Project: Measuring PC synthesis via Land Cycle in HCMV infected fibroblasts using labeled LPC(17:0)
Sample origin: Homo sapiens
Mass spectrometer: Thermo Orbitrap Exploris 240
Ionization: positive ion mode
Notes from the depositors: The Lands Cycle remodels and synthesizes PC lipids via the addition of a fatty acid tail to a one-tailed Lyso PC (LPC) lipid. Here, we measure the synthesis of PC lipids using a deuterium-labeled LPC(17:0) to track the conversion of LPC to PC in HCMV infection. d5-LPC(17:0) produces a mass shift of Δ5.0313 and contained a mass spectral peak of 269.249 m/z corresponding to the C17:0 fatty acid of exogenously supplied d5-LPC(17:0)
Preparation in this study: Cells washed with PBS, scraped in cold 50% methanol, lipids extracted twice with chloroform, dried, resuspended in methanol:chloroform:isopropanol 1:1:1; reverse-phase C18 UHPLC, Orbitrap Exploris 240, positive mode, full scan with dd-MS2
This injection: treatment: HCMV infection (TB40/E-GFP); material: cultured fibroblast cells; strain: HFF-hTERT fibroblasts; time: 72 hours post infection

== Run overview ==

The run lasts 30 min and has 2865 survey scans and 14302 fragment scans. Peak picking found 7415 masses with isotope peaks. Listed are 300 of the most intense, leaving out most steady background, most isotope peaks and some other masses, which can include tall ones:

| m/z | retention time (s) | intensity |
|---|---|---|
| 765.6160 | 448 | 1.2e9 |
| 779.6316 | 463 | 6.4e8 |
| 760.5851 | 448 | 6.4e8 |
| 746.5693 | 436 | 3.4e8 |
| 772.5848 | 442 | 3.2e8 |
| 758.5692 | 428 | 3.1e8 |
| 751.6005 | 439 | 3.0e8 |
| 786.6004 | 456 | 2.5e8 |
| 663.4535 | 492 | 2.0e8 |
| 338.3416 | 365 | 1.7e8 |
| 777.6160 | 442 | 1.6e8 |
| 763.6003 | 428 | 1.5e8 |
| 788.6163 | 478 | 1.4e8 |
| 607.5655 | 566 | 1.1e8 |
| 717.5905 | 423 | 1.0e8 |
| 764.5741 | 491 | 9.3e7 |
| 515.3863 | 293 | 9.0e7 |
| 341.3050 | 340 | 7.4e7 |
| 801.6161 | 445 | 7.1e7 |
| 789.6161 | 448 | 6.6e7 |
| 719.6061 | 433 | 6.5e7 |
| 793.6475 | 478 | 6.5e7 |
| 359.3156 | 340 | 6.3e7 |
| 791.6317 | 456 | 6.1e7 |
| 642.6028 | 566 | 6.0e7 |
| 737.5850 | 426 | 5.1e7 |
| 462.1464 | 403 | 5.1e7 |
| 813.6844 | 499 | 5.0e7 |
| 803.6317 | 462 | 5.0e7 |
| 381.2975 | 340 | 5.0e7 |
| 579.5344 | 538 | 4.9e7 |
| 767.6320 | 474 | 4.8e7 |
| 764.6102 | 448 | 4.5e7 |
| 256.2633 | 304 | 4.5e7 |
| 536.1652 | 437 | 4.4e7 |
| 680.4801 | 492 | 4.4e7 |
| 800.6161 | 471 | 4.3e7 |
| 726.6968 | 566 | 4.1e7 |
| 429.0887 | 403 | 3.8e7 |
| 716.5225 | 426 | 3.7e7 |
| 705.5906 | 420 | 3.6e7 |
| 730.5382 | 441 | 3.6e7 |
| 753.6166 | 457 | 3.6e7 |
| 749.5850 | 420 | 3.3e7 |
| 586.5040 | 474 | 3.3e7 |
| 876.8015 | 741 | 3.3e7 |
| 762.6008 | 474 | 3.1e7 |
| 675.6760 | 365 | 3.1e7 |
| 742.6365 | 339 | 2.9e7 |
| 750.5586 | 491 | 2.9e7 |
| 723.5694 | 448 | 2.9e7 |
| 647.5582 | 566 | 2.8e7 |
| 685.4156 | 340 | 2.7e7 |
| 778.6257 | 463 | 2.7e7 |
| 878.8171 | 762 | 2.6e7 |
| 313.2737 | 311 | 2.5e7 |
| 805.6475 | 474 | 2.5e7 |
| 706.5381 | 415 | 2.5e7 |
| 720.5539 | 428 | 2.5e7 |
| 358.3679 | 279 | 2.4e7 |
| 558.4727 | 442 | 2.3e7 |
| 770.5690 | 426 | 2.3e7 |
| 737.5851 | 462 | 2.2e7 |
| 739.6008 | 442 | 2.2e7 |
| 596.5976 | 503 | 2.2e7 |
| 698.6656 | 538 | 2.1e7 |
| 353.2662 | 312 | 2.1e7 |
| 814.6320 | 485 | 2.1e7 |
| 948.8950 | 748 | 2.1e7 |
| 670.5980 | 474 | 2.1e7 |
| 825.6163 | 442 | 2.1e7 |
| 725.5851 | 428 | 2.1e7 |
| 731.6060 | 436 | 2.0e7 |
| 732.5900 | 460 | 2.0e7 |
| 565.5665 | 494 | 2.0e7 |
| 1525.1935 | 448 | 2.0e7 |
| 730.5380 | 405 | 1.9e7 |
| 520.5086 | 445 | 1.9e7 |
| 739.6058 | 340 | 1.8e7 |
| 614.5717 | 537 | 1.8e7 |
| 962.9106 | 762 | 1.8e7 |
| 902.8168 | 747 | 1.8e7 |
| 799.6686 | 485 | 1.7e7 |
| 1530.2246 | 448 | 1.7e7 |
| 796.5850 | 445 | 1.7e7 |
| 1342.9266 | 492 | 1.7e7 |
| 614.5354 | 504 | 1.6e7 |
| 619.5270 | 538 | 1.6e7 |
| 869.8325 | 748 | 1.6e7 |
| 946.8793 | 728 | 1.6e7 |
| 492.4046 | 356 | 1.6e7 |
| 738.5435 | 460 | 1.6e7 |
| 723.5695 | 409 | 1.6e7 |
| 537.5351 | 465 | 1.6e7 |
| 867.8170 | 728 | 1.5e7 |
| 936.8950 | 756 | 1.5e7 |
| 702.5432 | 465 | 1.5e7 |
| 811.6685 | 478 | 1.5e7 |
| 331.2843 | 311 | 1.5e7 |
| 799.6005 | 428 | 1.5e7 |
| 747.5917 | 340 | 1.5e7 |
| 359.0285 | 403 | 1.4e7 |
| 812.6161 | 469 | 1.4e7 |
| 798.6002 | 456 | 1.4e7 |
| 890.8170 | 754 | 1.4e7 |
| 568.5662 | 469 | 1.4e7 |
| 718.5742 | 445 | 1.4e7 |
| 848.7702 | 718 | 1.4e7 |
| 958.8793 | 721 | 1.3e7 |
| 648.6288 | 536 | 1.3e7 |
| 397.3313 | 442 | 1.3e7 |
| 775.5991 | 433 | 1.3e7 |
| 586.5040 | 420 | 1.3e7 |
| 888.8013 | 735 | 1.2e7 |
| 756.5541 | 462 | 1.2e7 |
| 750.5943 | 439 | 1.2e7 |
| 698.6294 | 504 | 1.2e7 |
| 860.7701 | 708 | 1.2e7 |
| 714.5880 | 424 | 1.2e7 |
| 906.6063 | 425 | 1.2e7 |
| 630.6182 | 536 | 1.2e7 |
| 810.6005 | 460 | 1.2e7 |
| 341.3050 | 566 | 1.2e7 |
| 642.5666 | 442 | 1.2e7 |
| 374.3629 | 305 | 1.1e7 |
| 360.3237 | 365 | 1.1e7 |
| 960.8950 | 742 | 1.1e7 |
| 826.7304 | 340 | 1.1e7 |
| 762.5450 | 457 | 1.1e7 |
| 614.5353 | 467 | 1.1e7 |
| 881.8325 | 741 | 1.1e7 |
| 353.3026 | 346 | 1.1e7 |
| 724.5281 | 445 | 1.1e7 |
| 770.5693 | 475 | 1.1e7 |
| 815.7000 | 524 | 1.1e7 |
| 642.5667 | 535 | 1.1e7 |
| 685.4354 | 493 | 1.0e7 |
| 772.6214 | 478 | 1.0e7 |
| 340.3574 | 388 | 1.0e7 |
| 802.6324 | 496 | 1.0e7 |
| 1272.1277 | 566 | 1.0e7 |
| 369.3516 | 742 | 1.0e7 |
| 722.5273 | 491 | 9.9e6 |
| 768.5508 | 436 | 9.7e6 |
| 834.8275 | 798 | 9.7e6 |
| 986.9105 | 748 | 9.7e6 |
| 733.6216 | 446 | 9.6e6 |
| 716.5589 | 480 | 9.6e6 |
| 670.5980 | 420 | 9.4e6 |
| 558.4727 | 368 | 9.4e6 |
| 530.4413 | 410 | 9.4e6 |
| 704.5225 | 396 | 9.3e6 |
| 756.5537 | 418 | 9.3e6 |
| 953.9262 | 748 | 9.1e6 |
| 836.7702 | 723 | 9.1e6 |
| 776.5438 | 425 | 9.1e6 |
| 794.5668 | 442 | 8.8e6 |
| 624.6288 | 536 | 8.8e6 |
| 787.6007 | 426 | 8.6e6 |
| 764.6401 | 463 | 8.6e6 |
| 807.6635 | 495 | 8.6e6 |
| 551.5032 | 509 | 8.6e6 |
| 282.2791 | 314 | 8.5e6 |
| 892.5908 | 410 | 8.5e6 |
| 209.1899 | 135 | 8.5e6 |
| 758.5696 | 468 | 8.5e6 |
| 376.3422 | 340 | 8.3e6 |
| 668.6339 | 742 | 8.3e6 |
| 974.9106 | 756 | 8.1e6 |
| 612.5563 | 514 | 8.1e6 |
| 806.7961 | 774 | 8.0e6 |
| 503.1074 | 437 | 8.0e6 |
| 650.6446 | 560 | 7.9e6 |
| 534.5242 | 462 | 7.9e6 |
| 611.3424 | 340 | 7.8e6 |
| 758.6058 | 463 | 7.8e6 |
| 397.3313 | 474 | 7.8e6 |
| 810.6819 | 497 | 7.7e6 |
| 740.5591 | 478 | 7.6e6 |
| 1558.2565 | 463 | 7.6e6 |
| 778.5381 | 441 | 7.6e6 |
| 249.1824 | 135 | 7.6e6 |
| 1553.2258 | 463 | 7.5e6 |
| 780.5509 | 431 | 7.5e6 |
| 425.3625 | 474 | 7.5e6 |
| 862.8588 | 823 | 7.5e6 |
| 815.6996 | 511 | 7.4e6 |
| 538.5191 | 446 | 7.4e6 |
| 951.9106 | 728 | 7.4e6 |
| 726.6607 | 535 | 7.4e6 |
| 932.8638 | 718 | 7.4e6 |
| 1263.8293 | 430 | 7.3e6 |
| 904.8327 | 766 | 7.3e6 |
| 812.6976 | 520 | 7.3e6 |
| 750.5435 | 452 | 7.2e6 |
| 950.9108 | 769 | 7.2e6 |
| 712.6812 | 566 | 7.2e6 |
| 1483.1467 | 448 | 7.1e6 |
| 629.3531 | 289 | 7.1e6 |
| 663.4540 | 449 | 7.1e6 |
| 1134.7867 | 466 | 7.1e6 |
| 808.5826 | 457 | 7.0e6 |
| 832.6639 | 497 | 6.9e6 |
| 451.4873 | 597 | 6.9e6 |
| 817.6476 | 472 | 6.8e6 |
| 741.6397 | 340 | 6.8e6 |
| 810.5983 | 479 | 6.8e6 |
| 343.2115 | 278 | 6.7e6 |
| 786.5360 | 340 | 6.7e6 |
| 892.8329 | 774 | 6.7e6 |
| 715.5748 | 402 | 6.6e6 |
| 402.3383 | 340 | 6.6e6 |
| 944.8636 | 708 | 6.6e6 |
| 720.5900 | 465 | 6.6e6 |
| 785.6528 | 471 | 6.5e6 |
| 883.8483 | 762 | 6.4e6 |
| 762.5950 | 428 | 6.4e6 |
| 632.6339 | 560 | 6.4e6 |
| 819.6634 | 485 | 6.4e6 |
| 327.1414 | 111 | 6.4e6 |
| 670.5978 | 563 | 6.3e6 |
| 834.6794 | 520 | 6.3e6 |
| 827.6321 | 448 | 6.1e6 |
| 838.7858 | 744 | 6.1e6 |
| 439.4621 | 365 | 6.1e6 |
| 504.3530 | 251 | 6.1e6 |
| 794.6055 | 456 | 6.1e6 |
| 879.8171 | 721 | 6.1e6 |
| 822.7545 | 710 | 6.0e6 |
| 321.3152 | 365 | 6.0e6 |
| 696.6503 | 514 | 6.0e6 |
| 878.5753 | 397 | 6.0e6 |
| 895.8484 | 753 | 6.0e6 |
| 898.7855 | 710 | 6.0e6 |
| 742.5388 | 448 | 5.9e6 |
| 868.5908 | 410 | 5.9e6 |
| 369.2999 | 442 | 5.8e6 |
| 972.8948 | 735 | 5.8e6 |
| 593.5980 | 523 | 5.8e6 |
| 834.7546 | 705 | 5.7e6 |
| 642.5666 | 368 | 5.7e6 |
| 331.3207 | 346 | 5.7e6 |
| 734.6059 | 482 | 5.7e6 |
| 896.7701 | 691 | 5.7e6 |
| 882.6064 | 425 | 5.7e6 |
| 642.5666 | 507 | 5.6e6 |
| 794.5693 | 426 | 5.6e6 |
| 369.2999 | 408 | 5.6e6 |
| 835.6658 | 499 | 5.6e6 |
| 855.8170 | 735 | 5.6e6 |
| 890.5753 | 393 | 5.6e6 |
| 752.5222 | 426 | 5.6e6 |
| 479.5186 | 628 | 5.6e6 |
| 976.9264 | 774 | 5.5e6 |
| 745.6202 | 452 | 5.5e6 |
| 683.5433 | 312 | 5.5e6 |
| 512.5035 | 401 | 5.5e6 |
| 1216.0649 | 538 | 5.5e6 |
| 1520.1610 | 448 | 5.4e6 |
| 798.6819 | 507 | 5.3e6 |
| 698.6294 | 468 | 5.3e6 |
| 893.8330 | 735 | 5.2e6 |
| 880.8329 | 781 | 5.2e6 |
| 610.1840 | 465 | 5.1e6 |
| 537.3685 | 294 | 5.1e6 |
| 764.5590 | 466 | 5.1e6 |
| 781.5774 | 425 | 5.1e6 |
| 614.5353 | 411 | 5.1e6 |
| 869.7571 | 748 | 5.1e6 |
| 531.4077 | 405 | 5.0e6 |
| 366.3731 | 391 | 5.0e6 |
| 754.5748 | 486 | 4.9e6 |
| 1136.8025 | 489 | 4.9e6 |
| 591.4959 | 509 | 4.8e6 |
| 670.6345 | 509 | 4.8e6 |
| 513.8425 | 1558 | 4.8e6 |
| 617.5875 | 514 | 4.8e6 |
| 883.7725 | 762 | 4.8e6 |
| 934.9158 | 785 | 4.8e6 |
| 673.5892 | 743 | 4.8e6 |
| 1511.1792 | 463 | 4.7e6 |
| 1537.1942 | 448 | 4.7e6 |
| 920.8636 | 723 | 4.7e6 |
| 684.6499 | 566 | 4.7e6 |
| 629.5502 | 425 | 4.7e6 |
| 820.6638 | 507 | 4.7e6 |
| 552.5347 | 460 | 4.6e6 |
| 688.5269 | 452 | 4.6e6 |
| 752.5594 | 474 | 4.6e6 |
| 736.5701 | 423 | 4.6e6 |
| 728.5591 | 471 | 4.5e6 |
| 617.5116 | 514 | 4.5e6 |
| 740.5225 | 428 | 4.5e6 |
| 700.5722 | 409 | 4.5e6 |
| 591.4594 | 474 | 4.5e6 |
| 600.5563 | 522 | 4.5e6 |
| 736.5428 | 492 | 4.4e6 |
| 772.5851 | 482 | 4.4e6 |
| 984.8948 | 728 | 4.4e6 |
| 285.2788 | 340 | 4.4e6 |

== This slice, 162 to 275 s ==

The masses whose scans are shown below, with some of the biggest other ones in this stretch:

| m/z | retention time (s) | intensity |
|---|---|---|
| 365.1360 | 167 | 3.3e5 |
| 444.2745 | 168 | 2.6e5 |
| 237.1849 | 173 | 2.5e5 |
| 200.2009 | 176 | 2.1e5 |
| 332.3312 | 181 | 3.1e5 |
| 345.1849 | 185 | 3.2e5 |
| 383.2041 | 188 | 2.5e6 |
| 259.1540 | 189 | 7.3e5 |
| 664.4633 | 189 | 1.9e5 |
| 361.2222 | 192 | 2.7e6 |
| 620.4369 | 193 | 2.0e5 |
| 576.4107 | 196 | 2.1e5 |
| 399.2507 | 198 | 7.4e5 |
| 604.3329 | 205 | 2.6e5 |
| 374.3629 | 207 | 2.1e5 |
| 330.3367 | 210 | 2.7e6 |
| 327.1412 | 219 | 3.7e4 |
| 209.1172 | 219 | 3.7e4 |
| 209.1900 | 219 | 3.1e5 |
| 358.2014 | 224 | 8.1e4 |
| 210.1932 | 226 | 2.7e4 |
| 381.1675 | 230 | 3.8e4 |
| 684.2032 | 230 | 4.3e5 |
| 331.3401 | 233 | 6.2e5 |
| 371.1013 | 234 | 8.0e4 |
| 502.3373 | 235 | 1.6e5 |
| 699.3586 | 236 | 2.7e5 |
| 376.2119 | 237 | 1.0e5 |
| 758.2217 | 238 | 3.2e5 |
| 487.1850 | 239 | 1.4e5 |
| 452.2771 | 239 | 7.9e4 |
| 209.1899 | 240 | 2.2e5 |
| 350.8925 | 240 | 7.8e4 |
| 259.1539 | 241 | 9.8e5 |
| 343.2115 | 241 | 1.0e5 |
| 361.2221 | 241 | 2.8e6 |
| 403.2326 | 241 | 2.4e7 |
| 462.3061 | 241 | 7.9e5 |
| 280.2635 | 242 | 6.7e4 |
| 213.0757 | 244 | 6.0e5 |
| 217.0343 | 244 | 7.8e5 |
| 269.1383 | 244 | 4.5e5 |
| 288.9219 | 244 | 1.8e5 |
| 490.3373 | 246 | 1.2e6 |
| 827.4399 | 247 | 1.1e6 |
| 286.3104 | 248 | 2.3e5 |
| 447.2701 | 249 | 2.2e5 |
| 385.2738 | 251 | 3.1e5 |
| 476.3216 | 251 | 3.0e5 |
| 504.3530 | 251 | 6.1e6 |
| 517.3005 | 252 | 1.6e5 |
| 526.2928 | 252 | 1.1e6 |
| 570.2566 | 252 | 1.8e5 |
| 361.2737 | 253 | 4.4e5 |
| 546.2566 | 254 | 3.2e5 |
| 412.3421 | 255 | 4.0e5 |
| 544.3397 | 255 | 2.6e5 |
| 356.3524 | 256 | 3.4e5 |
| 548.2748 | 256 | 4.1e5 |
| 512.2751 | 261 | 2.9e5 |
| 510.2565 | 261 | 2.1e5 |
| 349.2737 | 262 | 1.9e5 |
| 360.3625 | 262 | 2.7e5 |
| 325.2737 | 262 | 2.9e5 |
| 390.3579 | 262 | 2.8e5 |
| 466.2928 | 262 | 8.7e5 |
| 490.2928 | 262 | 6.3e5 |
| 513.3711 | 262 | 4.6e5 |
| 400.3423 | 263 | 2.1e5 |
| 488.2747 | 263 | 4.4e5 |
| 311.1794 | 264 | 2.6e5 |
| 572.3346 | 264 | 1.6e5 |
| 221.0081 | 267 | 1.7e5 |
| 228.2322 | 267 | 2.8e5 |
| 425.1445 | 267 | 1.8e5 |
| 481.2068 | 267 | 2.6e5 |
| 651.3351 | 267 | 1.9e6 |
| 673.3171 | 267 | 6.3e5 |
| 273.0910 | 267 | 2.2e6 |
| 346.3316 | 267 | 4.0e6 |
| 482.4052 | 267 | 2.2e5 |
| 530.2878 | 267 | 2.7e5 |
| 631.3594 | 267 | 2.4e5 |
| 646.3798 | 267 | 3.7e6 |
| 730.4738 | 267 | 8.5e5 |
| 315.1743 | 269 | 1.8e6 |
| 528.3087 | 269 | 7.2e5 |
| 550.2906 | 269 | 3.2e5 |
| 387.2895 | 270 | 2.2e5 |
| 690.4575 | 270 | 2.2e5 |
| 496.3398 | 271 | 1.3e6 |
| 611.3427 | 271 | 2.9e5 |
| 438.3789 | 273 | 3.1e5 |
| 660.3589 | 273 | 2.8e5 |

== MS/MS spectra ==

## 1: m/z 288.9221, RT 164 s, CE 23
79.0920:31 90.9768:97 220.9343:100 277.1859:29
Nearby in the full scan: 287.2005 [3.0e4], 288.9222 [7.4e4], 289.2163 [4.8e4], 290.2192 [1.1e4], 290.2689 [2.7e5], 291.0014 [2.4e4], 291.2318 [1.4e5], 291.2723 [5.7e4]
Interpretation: Likely inorganic or metal-containing ion. (p = 0.65)

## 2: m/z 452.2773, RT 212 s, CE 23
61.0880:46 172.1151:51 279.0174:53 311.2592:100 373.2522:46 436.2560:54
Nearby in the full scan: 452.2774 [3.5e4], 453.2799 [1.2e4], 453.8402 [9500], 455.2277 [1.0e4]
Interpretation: Lipid: LPE 16:1 (C21H42NO7P, [M+H]+). Double-bond position and branching are not determined.

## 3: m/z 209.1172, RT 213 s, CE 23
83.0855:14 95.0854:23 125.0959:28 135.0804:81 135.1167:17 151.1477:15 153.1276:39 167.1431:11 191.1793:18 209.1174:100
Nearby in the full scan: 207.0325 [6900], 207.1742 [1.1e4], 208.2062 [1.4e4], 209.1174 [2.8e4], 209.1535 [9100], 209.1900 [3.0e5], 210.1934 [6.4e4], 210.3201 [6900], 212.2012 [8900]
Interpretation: The ion is C12H17O3+. (p = 1.00).
Fragment ions:
- 83.0855 C6H11+
- 95.0854 C7H11+
- 125.0959 C8H13O+ loss of C4H4O2
- 135.0804 C9H11O+ loss of C3H6O2
- 135.1167 C10H15+ loss of C2H2O3
- 153.1276 C10H17O+ loss of C2O2
- 209.1174 C12H17O3+ precursor

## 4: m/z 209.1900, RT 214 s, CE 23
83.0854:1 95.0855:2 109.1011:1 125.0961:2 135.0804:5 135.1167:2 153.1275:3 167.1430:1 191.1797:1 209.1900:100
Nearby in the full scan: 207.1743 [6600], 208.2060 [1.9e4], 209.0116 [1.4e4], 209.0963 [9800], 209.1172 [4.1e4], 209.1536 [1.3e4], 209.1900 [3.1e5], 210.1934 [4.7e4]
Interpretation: The ion is C14H25O+. (p = 1.00).
Fragment ions:
- 83.0854 C6H11+
- 95.0855 C7H11+
- 109.1011 C8H13+
- 125.0961 C8H13O+ loss of C6H12
- 135.1167 C10H15+ loss of C4H10O
- 153.1275 C10H17O+ loss of C4H8
- 167.1430 C11H19O+ loss of C3H6
- 191.1797 C14H23+ loss of H2O
- 209.1900 C14H25O+ precursor

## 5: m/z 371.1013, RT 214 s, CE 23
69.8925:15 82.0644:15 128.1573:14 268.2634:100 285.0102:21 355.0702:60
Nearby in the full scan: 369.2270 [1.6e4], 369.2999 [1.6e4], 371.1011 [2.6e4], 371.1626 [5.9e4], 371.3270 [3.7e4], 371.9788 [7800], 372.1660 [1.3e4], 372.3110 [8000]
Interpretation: Likely siloxane background ion. A better scan would help confirm this. (p = 0.93) The spectrum may be mixed.

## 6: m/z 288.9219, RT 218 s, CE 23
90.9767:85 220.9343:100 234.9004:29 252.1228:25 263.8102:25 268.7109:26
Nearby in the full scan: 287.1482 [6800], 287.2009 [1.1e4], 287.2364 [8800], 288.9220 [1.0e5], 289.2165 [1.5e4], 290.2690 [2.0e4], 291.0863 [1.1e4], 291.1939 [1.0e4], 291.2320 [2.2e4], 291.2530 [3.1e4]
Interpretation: Likely inorganic or metal-containing ion. (p = 0.65)

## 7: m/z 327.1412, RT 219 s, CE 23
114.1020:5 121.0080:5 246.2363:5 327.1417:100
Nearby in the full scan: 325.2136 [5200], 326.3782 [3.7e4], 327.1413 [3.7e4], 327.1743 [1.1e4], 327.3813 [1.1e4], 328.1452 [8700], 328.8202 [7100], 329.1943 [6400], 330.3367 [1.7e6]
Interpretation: Ion formula probably C14H24NaO7+. Another ion of the same compound would help confirm this.

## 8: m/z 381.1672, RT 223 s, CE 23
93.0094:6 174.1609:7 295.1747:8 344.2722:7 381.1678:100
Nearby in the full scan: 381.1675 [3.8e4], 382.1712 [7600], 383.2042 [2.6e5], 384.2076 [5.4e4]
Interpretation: Ion formula probably C21H26NaO5+. Another ion of the same compound would help confirm this.

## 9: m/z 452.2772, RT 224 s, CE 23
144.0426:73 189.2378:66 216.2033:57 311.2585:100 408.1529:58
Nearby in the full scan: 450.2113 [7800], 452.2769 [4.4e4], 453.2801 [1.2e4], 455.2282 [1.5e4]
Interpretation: Lipid: LPE 16:1 (C21H42NO7P, [M+H]+).
Fragment ions:
- 144.0426 C2H11NO4P+
- 311.2585 C19H35O3+

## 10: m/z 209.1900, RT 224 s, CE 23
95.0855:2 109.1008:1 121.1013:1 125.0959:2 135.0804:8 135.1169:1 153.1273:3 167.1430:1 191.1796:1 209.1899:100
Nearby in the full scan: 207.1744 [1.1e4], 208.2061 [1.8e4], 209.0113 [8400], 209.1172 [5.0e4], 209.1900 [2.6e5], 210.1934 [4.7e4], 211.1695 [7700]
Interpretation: The ion is C14H25O+. (p = 1.00).
Fragment ions:
- 95.0855 C7H11+
- 109.1008 C8H13+
- 121.1013 C9H13+ loss of C5H12O
- 125.0959 C8H13O+ loss of C6H12
- 135.1169 C10H15+ loss of C4H10O
- 153.1273 C10H17O+ loss of C4H8
- 167.1430 C11H19O+ loss of C3H6
- 191.1796 C14H23+ loss of H2O
- 209.1899 C14H25O+ precursor

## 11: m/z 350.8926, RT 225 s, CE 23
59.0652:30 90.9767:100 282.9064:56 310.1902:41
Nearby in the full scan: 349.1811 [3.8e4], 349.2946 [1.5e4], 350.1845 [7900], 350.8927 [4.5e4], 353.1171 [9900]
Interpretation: Likely inorganic or metal-containing ion. A better scan would help confirm this. (p = 0.78)

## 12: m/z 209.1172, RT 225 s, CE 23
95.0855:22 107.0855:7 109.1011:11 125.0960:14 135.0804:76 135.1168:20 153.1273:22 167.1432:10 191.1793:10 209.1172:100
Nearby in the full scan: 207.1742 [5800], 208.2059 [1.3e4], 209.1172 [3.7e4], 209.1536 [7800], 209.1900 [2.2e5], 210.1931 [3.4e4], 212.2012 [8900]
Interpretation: The ion is C12H17O3+. (p = 0.99).
Fragment ions:
- 95.0855 C7H11+
- 107.0855 C8H11+
- 109.1011 C8H13+
- 125.0960 C8H13O+ loss of C4H4O2
- 135.0804 C9H11O+ loss of C3H6O2
- 135.1168 C10H15+ loss of C2H2O3
- 153.1273 C10H17O+ loss of C2O2
- 209.1172 C12H17O3+ precursor

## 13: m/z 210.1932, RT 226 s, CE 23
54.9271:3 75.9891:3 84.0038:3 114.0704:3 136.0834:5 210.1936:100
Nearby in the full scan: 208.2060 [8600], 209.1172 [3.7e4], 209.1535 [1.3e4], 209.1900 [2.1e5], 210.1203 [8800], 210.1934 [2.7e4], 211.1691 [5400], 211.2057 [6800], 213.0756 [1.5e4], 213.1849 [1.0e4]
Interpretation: The ion is C14H25O+. The selected precursor is its M+1 isotope peak.

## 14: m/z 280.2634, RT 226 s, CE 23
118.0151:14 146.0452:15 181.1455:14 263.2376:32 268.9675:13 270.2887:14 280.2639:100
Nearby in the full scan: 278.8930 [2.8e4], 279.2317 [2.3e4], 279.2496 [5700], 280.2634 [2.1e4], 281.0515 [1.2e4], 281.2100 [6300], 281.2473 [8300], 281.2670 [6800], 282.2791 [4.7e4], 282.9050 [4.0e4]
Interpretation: Likely formula C18H33NO ([M+H]+, ion C18H34NO+).

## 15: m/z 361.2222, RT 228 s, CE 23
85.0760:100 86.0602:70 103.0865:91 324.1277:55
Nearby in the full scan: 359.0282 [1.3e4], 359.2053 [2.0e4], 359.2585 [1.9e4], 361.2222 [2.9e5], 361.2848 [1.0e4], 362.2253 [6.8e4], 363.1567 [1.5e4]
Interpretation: Ion formula probably C18H33O7+. A better scan would help confirm this.

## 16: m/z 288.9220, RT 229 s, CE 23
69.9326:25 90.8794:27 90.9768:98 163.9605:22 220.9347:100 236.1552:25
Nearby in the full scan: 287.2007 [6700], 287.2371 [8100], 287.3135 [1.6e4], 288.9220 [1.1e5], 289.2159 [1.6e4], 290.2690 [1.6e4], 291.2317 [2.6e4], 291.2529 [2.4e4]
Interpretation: Likely inorganic or metal-containing ion. (p = 0.65)

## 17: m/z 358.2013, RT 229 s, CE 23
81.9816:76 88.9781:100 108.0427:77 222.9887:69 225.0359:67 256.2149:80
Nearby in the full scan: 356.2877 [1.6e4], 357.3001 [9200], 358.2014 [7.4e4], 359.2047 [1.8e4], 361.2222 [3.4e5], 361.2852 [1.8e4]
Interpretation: Ion formula probably C21H28NO4+. A better scan would help confirm this. Much of the strong signal is not assigned to this ion.

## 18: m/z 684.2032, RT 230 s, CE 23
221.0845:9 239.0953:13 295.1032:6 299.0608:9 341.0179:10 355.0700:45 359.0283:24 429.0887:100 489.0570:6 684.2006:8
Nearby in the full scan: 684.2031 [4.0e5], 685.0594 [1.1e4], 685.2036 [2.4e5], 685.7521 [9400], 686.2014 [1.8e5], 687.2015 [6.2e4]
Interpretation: Likely siloxane background ion. (p = 0.95)

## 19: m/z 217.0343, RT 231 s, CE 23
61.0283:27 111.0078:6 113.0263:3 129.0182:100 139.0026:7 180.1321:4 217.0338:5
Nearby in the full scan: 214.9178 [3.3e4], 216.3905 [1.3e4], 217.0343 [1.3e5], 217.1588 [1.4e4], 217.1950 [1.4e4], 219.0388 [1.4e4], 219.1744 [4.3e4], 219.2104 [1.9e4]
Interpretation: Likely formula C8H8O7 ([M+H]+, ion C8H9O7+). (p = 0.88). Class: Carboxylic acids and derivatives.
Fragment ions:
- 61.0283 C2H5O2+
- 111.0078 C5H3O3+
- 129.0182 C5H5O4+ loss of C3H4O3
- 217.0338 C8H9O7+ precursor
Possible structures for C8H10O8 [M+H-H2O]+ (probability):
- Citric acid acetate, CC(=O)OC(CC(=O)O)(CC(=O)O)C(=O)O 10%
- Acetyl citrate, CC(=O)OC(=O)CC(O)(CC(=O)O)C(=O)O 9%
- 3-acetyloxycarbonyl-3-hydroxypentanedioic acid, CC(=O)OC(=O)C(O)(CC(=O)O)CC(=O)O 4%
- something else 77%

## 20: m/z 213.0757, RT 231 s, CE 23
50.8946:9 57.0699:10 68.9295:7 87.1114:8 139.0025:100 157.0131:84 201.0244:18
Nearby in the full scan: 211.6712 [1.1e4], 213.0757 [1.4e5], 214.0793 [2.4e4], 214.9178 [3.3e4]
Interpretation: Likely formula C10H12O5 ([M+H]+, ion C10H13O5+). (p = 0.99).
Fragment ions:
- 57.0699 C4H9+
- 157.0131 C6H5O5+ loss of C4H8
Possible structures for C10H12O5 [M+H]+ (probability):
- 2-butoxycarbonylfuran-3-carboxylic acid, CCCCOC(=O)c1occc1C(=O)O 9%
- 3-butoxycarbonylfuran-2-carboxylic acid, CCCCOC(=O)c1ccoc1C(=O)O 3%
- something else 88%

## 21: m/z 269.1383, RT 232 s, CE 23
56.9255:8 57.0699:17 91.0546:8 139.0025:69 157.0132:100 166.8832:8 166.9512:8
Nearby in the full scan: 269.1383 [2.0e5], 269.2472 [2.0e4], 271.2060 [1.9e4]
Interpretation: Likely formula C14H20O5 ([M+H]+, ion C14H21O5+). (p = 0.91).
Fragment ions:
- 57.0699 C4H9+
- 91.0546 C7H7+
- 157.0132 C6H5O5+

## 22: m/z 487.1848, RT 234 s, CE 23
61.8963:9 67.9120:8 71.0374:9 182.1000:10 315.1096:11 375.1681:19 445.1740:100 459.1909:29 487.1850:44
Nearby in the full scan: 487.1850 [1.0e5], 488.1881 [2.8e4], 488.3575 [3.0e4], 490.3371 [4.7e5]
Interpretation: Losses from the precursor: CO to 459.1909, C2H2O to 445.1740.

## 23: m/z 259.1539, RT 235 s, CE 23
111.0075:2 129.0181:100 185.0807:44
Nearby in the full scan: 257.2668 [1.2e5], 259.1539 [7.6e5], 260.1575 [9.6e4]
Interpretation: Likely formula C13H22O5 ([M+H]+, ion C13H23O5+). (p = 0.94). Class: Keto acids and derivatives.
Fragment ions:
- 129.0181 C5H5O4+
- 185.0807 C9H13O4+ loss of C4H10O
Possible structures for C13H22O5 [M+H]+ (probability):
- bis(2-methylpropyl) 3-oxopentanedioate, CC(C)COC(=O)CC(=O)CC(=O)OCC(C)C 7%
- dibutyl 3-oxopentanedioate, CCCCOC(=O)CC(=O)CC(=O)OCCCC 7%
- dibutyl 2-acetylpropanedioate, CCCCOC(=O)C(C(C)=O)C(=O)OCCCC 6%
- bis(2-methylpropyl) 2-acetylpropanedioate, CC(=O)C(C(=O)OCC(C)C)C(=O)OCC(C)C 5%
- something else 75%

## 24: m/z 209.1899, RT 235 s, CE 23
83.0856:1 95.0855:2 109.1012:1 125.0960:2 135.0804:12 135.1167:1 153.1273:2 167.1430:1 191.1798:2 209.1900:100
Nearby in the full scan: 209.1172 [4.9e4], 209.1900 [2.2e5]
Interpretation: The ion is C14H25O+.

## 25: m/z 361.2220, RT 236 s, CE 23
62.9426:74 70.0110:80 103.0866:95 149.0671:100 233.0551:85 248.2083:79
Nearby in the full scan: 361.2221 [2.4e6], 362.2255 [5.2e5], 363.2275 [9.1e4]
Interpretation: Ion formula probably C18H33O7+. A better scan would help confirm this. Much of the strong signal is not assigned to this ion.

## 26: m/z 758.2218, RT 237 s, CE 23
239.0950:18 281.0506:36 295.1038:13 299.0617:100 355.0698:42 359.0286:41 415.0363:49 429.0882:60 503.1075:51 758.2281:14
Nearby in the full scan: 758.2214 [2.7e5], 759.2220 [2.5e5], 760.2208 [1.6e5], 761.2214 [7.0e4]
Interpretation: Unknown.

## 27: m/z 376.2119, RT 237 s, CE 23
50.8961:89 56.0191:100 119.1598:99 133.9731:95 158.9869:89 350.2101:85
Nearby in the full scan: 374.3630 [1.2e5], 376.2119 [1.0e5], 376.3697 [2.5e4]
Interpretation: Ion formula probably C21H30NO5+. A better scan would help confirm this.

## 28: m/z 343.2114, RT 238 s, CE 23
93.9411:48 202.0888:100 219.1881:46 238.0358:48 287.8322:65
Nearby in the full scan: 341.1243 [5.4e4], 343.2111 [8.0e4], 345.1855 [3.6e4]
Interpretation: Ion formula probably C18H31O6+. Another ion of the same compound would help confirm this. Much of the strong signal is not assigned to this ion.

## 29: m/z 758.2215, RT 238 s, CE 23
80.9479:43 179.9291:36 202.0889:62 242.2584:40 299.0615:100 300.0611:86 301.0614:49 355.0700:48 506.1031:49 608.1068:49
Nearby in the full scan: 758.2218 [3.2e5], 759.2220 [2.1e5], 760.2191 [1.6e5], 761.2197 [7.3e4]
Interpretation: Likely siloxane background ion. A better scan would help confirm this. (p = 0.93)

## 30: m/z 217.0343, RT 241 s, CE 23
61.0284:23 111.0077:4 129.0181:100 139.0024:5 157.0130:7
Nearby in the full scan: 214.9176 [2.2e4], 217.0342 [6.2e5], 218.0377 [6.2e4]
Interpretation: The ion is C8H9O7+. (p = 0.97).
Fragment ions:
- 61.0284 C2H5O2+
- 129.0181 C5H5O4+ loss of C3H4O3
- 157.0130 C6H5O5+ loss of C2H4O2

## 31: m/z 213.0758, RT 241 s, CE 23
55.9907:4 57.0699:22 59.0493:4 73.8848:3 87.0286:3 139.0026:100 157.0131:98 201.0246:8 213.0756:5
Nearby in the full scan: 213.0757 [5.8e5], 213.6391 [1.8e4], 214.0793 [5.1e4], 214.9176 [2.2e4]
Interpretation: Likely formula C10H12O5 ([M+H]+, ion C10H13O5+). (p = 0.99).
Fragment ions:
- 57.0699 C4H9+
- 59.0493 C3H7O+
- 157.0131 C6H5O5+ loss of C4H8
- 213.0756 C10H13O5+ precursor
Possible structures for C10H12O5 [M+H]+ (probability):
- 2-butoxycarbonylfuran-3-carboxylic acid, CCCCOC(=O)c1occc1C(=O)O 9%
- 3-butoxycarbonylfuran-2-carboxylic acid, CCCCOC(=O)c1ccoc1C(=O)O 3%
- something else 88%

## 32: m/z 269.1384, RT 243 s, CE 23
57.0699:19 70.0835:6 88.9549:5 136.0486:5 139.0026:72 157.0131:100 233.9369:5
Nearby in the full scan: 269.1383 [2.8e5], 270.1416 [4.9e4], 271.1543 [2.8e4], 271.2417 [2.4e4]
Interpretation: Likely formula C14H20O5 ([M+H]+, ion C14H21O5+). (p = 0.92). Class: Furans.
Fragment ions:
- 57.0699 C4H9+
- 157.0131 C6H5O5+

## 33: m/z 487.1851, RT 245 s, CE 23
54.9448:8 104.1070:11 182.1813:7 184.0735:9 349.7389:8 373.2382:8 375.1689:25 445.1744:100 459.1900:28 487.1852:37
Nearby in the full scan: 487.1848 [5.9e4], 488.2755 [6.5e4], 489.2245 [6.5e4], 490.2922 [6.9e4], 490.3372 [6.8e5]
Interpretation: Losses from the precursor: CO to 459.1900, C2H2O to 445.1744.

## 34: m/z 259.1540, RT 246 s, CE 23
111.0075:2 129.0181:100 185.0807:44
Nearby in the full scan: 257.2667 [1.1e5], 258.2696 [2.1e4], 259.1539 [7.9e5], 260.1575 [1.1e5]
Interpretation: Likely formula C13H22O5 ([M+H]+, ion C13H23O5+). (p = 0.94).
Fragment ions:
- 129.0181 C5H5O4+
- 185.0807 C9H13O4+ loss of C4H10O
Possible structures for C13H22O5 [M+H]+ (probability):
- bis(2-methylpropyl) 3-oxopentanedioate, CC(C)COC(=O)CC(=O)CC(=O)OCC(C)C 7%
- dibutyl 3-oxopentanedioate, CCCCOC(=O)CC(=O)CC(=O)OCCCC 7%
- dibutyl 2-acetylpropanedioate, CCCCOC(=O)C(C(C)=O)C(=O)OCCCC 6%
- bis(2-methylpropyl) 2-acetylpropanedioate, CC(=O)C(C(=O)OCC(C)C)C(=O)OCC(C)C 5%
- something else 75%

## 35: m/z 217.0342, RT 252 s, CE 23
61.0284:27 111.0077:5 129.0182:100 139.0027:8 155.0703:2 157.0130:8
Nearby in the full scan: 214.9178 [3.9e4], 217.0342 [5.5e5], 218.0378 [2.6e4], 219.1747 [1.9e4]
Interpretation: The ion is C8H9O7+. (p = 0.97). Class: Carboxylic acids and derivatives.
Fragment ions:
- 61.0284 C2H5O2+
- 111.0077 C5H3O3+
- 129.0182 C5H5O4+ loss of C3H4O3
- 157.0130 C6H5O5+ loss of C2H4O2

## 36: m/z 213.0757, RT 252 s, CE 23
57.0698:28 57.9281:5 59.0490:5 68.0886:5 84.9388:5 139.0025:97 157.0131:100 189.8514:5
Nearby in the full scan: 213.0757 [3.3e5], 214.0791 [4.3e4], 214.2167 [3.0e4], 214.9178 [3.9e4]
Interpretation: Likely formula C10H12O5 ([M+H]+, ion C10H13O5+). (p = 0.99).
Fragment ions:
- 57.0698 C4H9+
- 59.0490 C3H7O+
- 157.0131 C6H5O5+ loss of C4H8
Possible structures for C10H12O5 [M+H]+ (probability):
- 2-butoxycarbonylfuran-3-carboxylic acid, CCCCOC(=O)c1occc1C(=O)O 9%
- 3-butoxycarbonylfuran-2-carboxylic acid, CCCCOC(=O)c1ccoc1C(=O)O 3%
- something else 88%

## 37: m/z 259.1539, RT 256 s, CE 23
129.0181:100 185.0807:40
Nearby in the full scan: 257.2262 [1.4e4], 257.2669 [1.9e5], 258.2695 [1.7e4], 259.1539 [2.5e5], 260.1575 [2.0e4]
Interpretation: Likely formula C13H22O5 ([M+H]+, ion C13H23O5+). (p = 0.95).
Fragment ions:
- 129.0181 C5H5O4+
- 185.0807 C9H13O4+ loss of C4H10O
Possible structures for C13H22O5 [M+H]+ (probability):
- bis(2-methylpropyl) 3-oxopentanedioate, CC(C)COC(=O)CC(=O)CC(=O)OCC(C)C 7%
- dibutyl 3-oxopentanedioate, CCCCOC(=O)CC(=O)CC(=O)OCCCC 7%
- dibutyl 2-acetylpropanedioate, CCCCOC(=O)C(C(C)=O)C(=O)OCCCC 6%
- bis(2-methylpropyl) 2-acetylpropanedioate, CC(=O)C(C(=O)OCC(C)C)C(=O)OCC(C)C 5%
- something else 75%

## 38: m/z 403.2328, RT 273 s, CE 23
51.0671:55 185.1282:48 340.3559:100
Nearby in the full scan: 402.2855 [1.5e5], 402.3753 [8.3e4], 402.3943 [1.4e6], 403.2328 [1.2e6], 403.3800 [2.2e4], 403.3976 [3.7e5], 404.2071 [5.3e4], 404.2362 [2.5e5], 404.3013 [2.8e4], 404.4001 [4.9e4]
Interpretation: Ion formula probably C20H35O8+.

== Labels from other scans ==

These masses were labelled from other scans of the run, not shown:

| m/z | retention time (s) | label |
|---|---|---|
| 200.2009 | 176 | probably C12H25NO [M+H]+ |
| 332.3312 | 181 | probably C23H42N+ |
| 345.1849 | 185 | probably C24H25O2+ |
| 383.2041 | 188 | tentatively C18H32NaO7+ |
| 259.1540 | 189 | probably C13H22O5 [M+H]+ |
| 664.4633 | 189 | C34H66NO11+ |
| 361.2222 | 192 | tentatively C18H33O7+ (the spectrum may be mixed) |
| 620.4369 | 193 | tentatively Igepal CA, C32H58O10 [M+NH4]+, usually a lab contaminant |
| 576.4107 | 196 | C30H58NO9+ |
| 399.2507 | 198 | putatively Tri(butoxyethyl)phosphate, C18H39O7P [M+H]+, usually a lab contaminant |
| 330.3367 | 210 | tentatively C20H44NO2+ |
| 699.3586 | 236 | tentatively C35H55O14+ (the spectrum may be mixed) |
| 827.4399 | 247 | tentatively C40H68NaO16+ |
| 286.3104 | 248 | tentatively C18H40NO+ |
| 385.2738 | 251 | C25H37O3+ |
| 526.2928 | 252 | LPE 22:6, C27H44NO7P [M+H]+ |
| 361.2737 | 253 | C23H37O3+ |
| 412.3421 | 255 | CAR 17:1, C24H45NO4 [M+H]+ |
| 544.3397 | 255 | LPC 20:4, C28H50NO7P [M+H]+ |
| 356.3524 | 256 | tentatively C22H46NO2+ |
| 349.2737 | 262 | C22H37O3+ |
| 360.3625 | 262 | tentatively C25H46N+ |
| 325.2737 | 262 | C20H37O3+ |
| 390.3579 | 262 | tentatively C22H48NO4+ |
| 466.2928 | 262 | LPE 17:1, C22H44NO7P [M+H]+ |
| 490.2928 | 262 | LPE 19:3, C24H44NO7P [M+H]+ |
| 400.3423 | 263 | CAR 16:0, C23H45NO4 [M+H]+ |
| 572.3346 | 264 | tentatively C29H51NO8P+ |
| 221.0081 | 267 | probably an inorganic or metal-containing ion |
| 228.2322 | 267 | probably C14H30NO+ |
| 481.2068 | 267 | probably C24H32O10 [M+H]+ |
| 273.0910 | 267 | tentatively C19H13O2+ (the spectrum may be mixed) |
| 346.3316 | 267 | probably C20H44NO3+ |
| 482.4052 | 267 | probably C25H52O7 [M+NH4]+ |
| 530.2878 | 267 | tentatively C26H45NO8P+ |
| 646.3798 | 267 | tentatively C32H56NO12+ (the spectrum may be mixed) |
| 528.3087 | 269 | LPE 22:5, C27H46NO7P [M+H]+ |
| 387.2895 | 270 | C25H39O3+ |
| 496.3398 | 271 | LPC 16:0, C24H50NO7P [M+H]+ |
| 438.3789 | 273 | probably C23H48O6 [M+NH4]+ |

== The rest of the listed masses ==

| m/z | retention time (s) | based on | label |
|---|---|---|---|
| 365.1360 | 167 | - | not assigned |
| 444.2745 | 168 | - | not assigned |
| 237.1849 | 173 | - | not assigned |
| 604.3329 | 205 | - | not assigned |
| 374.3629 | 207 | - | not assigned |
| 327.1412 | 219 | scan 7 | tentatively C14H24NaO7+ |
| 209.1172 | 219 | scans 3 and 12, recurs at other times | C12H17O3+ (perhaps background, or a peak's tail) |
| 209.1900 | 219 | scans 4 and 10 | C14H25O+ |
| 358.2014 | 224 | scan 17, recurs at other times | tentatively C21H28NO4+ (the spectrum may be mixed) (perhaps background, or a peak's tail) |
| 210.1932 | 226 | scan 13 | perhaps an isotope peak of C14H25O+ |
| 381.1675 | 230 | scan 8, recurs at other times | tentatively C21H26NaO5+ (perhaps background, or a peak's tail) |
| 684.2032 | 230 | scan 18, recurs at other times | probably a siloxane background ion (perhaps background, or a peak's tail) |
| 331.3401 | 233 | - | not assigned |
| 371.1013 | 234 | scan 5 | probably a siloxane background ion |
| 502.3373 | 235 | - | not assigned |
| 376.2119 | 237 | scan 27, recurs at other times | tentatively C21H30NO5+ (perhaps background, or a peak's tail) |
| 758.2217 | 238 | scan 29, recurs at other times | probably a siloxane background ion (perhaps background, or a peak's tail) |
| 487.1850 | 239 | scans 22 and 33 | not assigned |
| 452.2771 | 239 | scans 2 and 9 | LPE 16:1, C21H42NO7P [M+H]+ |
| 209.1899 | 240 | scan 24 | probably C14H25O+ |
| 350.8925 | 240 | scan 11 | probably an inorganic or metal-containing ion |
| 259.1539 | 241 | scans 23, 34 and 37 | probably C13H22O5 [M+H]+ |
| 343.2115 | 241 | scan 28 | tentatively C18H31O6+ (the spectrum may be mixed) |
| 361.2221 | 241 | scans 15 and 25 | tentatively C18H33O7+ |
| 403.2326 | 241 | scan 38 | tentatively C20H35O8+ |
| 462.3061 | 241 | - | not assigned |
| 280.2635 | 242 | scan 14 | probably C18H33NO [M+H]+ |
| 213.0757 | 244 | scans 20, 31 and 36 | probably C10H12O5 [M+H]+ |
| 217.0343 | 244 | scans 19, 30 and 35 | probably C8H8O7 [M+H]+ |
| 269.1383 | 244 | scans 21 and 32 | probably C14H20O5 [M+H]+ |
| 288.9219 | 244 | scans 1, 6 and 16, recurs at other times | probably an inorganic or metal-containing ion (perhaps background, or a peak's tail) |
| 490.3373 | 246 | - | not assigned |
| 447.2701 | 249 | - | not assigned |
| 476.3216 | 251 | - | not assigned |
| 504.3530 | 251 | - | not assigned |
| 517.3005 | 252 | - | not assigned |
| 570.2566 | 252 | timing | probably [M+2Na-H]+ of the molecule that gives 526.2928 (LPE 22:6) |
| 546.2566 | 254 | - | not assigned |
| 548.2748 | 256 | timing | probably [M+Na]+ of the molecule that gives 526.2928 (LPE 22:6) |
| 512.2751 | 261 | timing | probably [M+Na]+ of the molecule that gives 490.2928 (LPE 19:3) |
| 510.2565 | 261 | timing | probably [M+2Na-H]+ of the molecule that gives 466.2928 (LPE 17:1) |
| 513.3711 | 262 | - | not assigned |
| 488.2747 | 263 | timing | probably [M+Na]+ of the molecule that gives 466.2928 (LPE 17:1) |
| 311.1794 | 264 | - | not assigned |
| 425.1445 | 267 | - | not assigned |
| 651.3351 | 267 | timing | probably [M+Na]+ of the molecule that gives 646.3798 (tentatively C32H52O12) |
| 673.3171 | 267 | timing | probably [M+2Na-H]+ of the molecule that gives 646.3798 (tentatively C32H52O12) |
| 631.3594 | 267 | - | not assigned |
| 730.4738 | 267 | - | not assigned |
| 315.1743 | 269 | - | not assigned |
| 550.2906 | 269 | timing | probably [M+Na]+ of the molecule that gives 528.3087 (LPE 22:5) |
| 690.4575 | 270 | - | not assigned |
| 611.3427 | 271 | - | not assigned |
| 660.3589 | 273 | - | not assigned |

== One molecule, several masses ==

- At 252 s, 3 masses probably come from one molecule, LPE 22:6 (C27H44NO7P): 526.2928 [M+H]+, 548.2748 [M+Na]+ and 570.2566 [M+2Na-H]+.
- At 262 s, 3 masses probably come from one molecule, LPE 17:1 (C22H44NO7P): 466.2928 [M+H]+, 488.2747 [M+Na]+ and 510.2565 [M+2Na-H]+.
- At 262 s, 2 masses probably come from one molecule, LPE 19:3 (C24H44NO7P): 490.2928 [M+H]+ and 512.2751 [M+Na]+.
- At 267 s, 3 masses probably come from one molecule, C32H52O12: 646.3798 [M+NH4]+, 651.3351 [M+Na]+ and 673.3171 [M+2Na-H]+.
- At 269 s, 2 masses probably come from one molecule, LPE 22:5 (C27H46NO7P): 528.3087 [M+H]+ and 550.2906 [M+Na]+.